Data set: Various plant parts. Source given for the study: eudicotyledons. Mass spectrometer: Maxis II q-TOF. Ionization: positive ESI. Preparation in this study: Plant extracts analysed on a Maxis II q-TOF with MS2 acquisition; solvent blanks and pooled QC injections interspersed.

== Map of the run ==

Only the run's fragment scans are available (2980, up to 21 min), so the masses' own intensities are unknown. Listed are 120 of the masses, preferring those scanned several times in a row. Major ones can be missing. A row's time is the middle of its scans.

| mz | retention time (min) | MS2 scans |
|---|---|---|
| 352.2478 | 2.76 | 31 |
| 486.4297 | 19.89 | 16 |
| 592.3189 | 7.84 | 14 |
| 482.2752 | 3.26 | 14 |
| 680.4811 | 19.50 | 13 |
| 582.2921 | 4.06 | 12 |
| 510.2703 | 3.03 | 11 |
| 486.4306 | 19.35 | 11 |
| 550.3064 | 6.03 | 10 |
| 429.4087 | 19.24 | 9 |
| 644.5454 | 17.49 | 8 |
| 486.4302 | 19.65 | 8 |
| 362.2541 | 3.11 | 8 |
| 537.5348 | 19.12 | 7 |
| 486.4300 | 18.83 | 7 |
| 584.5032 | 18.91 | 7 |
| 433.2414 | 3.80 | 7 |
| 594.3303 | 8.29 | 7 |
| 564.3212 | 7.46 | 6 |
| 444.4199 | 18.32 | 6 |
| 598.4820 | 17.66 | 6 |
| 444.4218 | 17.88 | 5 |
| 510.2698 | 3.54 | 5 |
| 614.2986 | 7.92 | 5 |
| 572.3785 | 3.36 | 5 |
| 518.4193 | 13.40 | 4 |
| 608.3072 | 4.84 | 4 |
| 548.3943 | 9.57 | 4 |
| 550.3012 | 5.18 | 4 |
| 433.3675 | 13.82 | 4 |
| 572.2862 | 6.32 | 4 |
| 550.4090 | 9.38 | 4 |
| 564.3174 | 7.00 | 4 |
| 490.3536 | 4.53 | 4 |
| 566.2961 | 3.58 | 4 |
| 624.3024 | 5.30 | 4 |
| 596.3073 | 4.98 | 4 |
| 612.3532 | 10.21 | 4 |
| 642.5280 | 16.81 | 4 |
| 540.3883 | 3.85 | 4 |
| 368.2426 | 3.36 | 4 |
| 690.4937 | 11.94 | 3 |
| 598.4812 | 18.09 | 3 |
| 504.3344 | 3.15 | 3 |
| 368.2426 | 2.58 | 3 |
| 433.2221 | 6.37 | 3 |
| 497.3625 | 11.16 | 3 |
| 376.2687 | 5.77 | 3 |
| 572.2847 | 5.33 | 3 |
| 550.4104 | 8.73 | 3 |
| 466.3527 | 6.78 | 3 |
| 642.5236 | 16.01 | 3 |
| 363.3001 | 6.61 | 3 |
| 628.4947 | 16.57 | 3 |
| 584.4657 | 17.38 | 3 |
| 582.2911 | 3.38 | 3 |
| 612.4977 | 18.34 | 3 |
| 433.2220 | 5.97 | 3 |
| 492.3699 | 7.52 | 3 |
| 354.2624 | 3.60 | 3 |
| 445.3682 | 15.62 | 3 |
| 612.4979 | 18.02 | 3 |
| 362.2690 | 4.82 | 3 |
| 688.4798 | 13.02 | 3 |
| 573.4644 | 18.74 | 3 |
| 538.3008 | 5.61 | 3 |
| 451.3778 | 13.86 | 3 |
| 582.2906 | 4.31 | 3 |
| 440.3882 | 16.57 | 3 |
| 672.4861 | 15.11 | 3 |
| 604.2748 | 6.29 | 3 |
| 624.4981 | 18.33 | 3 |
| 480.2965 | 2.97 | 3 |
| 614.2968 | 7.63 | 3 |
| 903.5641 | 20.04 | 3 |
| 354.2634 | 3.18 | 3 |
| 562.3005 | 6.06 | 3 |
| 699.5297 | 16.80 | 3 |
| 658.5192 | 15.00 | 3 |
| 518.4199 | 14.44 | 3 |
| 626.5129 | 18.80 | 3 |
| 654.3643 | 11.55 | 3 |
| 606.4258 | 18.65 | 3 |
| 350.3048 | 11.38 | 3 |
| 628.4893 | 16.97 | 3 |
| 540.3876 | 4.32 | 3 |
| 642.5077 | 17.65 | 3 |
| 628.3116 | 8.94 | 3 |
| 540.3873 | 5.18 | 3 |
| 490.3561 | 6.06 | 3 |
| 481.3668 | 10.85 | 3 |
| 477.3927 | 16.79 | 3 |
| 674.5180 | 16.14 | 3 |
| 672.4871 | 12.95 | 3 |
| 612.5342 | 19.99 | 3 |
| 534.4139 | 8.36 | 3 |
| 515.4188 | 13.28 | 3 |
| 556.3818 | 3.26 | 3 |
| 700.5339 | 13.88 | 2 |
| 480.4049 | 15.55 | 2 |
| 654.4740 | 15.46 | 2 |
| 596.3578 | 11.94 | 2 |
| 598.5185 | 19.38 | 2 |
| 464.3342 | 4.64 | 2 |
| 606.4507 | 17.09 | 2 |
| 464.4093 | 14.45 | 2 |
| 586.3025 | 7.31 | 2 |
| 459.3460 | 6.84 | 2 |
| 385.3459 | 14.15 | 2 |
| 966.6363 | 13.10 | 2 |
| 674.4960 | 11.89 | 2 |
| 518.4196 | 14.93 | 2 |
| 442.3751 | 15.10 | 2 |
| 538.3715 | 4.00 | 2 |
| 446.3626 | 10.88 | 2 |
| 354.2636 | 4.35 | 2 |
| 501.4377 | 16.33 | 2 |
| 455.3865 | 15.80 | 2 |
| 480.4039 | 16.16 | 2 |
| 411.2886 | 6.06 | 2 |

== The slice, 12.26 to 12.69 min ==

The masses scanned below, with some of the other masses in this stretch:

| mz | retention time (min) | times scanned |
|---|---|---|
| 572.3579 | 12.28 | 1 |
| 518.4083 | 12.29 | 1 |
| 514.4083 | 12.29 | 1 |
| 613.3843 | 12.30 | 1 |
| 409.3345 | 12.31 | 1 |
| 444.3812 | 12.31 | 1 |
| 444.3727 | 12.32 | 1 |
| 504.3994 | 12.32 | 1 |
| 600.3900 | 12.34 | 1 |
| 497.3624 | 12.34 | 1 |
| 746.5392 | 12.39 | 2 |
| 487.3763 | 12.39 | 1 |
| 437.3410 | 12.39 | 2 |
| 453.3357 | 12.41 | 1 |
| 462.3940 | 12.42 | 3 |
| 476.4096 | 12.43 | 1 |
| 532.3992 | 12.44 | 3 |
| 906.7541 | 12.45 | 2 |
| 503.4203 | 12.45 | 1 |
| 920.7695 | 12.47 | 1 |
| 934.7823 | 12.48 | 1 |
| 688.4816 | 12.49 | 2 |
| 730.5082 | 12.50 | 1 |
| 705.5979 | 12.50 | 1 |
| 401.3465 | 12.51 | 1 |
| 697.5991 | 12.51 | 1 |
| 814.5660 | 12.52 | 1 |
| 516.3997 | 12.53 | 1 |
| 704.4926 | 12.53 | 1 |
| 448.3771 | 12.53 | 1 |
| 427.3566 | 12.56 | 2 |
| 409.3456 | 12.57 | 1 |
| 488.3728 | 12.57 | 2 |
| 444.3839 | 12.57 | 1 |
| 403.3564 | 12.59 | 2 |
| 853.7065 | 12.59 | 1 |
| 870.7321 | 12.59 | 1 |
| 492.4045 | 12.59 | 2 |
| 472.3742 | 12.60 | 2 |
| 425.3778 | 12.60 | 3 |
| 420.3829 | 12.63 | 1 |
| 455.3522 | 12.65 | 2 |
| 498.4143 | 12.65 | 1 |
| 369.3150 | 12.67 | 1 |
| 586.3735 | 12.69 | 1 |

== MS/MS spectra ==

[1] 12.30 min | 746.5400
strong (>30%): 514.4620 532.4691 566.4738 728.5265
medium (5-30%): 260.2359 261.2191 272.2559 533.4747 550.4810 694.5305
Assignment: Precursor loses H2O to 728.5265, C6H12O6 to 566.4738. Ion C40H76NO11+, likely [M+H]+ of C40H75NO11; structure open.

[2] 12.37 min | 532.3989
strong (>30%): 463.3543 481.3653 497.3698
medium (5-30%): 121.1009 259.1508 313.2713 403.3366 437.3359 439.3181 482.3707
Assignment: Ion C32H54NO5+, likely [M+NH4]+ of C32H50O5; structure open.

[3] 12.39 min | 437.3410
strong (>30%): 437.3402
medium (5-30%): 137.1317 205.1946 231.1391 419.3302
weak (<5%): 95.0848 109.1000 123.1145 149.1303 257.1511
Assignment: Precursor loses H2O to 419.3302. Ion C30H45O2+, likely [M+H]+ of C30H44O2; structure open.

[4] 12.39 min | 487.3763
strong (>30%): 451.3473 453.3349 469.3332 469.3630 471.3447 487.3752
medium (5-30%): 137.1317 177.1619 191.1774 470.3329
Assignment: Precursor loses H2O to 469.3630. Best ion formula, uncertain: C31H51O4+.

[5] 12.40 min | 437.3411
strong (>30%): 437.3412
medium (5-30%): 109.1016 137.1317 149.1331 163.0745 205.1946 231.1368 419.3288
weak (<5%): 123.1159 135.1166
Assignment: The ion is C30H45O2+.

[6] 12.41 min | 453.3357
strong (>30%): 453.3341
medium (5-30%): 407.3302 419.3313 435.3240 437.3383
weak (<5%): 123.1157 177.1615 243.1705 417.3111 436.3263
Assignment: The ion is C30H45O3+.

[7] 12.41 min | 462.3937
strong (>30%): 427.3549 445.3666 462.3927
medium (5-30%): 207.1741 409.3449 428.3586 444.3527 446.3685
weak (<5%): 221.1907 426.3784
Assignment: Precursor loses NH3 to 445.3666, H2O + NH3 to 427.3549. Ion C29H52NO3+, likely [M+NH4]+ of C29H48O3; structure open.

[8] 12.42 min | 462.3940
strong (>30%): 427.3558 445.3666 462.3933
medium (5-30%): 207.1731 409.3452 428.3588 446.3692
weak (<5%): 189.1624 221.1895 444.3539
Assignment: Precursor loses NH3 to 445.3666, H2O + NH3 to 427.3558. Ion C29H52NO3+, likely [M+NH4]+ of C29H48O3; structure open.

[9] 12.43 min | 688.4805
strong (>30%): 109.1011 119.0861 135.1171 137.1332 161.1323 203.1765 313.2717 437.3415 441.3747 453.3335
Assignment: Fragments with one fitting formula: 137.1332 C10H17+.

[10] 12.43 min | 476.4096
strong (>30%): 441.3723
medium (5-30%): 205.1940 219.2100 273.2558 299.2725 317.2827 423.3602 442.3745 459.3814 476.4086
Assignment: The ion is C30H54NO3+.

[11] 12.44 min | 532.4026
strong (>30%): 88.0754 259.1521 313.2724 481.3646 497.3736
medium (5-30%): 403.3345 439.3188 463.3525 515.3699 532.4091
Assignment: Best ion formula, uncertain: C32H54NO5+. A better scan would help confirm this.

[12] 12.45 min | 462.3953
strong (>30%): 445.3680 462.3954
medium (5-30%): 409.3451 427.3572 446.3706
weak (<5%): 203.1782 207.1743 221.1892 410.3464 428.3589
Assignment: Ion C29H52NO3+, likely [M+NH4]+ of C29H48O3; structure open.

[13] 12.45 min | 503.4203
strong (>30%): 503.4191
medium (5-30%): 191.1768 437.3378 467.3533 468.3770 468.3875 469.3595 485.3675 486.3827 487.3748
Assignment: Not annotated.

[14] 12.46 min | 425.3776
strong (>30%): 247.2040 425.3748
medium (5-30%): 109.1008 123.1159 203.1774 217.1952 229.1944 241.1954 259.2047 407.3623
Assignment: The ion is C30H49O+.

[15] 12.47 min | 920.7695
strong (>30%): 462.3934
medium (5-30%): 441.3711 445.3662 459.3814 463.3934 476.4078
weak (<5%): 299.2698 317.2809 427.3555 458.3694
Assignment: Best ion formula, uncertain: C59H102NO6+.

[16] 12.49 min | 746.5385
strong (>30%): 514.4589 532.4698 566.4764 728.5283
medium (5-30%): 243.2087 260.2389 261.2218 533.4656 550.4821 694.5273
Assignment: Precursor loses H2O to 728.5283, C6H12O6 to 566.4764. Ion C40H76NO11+, likely [M+H]+ of C40H75NO11; structure open.

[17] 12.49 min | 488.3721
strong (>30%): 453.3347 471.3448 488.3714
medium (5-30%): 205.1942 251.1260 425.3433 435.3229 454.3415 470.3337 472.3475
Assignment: Ion C30H50NO4+, likely [M+NH4]+ of C30H46O4; structure open.

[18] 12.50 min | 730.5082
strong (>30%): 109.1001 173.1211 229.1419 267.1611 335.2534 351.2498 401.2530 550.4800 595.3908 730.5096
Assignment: The ion is C39H72NO11+.

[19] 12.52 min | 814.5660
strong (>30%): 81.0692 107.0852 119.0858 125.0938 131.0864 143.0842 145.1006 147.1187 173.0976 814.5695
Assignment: Not annotated.

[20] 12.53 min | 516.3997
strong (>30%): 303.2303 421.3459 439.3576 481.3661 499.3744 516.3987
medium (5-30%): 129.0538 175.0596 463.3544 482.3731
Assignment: Precursor loses NH3 to 499.3744, H2O + NH3 to 481.3661. Ranked ion formulas (unconfirmed): C27H54N3O6+ 0.72.

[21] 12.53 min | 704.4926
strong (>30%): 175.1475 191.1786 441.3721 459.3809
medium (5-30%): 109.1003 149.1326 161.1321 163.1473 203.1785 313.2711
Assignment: Ion C37H70NO11+, likely [M+NH4]+ of C37H66O11; structure open.

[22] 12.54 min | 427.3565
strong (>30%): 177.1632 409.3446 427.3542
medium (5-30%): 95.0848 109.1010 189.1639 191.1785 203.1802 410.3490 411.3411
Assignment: The ion is C29H47O2+.

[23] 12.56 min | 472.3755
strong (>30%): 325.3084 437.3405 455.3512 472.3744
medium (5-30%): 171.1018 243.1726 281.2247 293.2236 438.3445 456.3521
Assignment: Ion C30H50NO3+, likely [M+NH4]+ of C30H46O3; structure open.

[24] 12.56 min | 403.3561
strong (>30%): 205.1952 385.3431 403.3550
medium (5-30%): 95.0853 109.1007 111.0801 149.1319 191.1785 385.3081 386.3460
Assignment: Precursor loses H2O to 385.3431. Ranked ion formulas (unconfirmed): C27H47O2+ 0.89; C22H47N2O4+ 0.09.

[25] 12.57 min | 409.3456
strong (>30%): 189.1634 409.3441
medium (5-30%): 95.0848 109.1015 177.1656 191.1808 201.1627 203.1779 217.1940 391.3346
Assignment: The ion is C29H45O+. Possibly formed in the source.

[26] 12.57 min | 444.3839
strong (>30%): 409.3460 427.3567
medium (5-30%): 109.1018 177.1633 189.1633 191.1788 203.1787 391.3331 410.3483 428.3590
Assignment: Ion C29H50NO2+, likely [M+NH4]+ of C29H46O2; structure open.

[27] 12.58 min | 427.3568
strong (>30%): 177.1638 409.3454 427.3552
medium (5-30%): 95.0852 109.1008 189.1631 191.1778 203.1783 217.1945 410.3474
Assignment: The ion is C29H47O2+.

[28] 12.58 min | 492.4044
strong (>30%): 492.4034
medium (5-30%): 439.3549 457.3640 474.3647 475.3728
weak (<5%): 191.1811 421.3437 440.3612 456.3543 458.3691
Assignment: Ion C30H54NO4+, likely [M+NH4]+ of C30H50O4; structure open.

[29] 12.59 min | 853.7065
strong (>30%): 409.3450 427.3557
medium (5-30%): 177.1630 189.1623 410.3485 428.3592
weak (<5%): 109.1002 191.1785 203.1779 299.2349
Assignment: Comes out with scan 26, and together they fit one molecule, C29H46O2, as [M+NH4]+ there and [2M+H]+ here. That would make the ion C58H93O4+.

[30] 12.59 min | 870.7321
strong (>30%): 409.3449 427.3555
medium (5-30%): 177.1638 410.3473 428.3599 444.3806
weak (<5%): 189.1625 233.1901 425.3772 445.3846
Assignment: Comes out with scan 26, and the two masses fit one molecule, C29H46O2, as [M+NH4]+ there and [2M+NH4]+ here. So this ion is probably C58H96NO4+.

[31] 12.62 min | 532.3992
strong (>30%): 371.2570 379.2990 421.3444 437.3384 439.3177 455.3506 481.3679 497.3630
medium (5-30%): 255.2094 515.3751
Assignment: Precursor loses NH3 to 515.3751, H2O + NH3 to 497.3630. Ion C32H54NO5+, likely [M+NH4]+ of C32H50O5; structure open.

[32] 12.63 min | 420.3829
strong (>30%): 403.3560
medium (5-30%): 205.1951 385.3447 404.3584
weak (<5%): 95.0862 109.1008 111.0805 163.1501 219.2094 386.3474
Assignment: The ion is C27H50NO2+.

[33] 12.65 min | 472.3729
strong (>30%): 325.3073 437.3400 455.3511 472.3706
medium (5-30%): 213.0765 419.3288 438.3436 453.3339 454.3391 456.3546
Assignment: Ion C30H50NO3+, likely [M+NH4]+ of C30H46O3; structure open. A better scan would help confirm this.

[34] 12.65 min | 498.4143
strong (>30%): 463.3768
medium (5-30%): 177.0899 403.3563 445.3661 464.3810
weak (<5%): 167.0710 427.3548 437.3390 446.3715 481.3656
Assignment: Ion C29H56NO5+, likely [M+NH4]+ of C29H52O5; structure open.

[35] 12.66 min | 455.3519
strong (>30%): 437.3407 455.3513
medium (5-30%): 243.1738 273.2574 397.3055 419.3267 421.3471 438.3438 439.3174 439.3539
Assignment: Precursor loses H2O to 437.3407, 2 H2O to 419.3267. Ion C30H47O3+, likely [M+H]+ of C30H46O3; structure open.

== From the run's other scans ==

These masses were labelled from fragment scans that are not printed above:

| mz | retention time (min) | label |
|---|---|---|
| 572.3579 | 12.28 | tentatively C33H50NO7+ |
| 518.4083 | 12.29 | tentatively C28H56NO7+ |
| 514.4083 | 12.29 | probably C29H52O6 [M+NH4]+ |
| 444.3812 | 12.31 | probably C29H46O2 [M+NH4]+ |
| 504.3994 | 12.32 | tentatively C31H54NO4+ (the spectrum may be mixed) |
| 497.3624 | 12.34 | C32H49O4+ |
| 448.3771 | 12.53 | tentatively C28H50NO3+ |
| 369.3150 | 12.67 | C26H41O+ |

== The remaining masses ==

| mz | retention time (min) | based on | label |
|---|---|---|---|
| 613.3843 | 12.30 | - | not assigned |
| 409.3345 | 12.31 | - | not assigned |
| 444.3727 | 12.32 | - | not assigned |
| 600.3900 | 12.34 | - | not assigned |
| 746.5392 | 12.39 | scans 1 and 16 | probably C40H75NO11 [M+H]+ |
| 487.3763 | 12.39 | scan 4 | tentatively C31H51O4+ |
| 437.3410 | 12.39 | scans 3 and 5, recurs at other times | probably C30H44O2 [M+H]+ (perhaps background, or a peak's tail) |
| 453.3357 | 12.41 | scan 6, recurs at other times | C30H45O3+ (perhaps background, or a peak's tail) |
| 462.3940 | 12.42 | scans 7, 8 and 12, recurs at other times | probably C29H48O3 [M+NH4]+ (perhaps background, or a peak's tail) |
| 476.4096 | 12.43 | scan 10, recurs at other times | C30H54NO3+ (perhaps background, or a peak's tail) |
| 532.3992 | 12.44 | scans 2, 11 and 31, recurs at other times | probably C32H50O5 [M+NH4]+ (perhaps background, or a peak's tail) |
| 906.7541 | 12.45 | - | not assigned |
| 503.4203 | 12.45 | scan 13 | not assigned |
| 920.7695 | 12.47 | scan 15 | tentatively C59H102NO6+ |
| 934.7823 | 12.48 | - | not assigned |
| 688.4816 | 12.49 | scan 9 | not assigned |
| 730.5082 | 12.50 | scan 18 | C39H72NO11+ |
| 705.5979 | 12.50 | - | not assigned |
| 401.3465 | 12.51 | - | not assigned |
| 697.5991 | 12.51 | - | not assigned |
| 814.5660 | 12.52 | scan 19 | not assigned |
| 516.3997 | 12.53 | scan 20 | not assigned |
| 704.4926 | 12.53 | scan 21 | probably C37H66O11 [M+NH4]+ |
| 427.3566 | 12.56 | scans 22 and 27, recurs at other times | C29H47O2+ (perhaps background, or a peak's tail) |
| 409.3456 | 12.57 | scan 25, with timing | probably [M+H-H2O]+ of the molecule that gives 444.3839 (C29H46O2) |
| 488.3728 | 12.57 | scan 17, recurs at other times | probably C30H46O4 [M+NH4]+ (perhaps background, or a peak's tail) |
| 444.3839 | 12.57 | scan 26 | probably C29H46O2 [M+NH4]+ |
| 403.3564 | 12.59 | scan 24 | not assigned |
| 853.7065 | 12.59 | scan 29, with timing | probably [2M+H]+ of the molecule that gives 444.3839 (C29H46O2) |
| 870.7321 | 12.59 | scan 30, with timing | probably [2M+NH4]+ of the molecule that gives 444.3839 (C29H46O2) |
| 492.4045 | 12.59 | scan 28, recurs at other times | probably C30H50O4 [M+NH4]+ (perhaps background, or a peak's tail) |
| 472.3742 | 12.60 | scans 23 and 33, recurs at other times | probably C30H46O3 [M+NH4]+ (perhaps background, or a peak's tail) |
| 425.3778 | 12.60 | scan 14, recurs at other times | C30H49O+ (perhaps background, or a peak's tail) |
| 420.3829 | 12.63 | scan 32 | C27H50NO2+ |
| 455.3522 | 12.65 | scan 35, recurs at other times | probably C30H46O3 [M+H]+ (perhaps background, or a peak's tail) |
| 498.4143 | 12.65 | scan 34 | probably C29H52O5 [M+NH4]+ |
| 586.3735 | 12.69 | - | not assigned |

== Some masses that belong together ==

- At 12.57 min, 4 masses probably come from one molecule, C29H46O2: 444.3839 [M+NH4]+, 409.3456 [M+H-H2O]+, 853.7065 [2M+H]+ and 870.7321 [2M+NH4]+.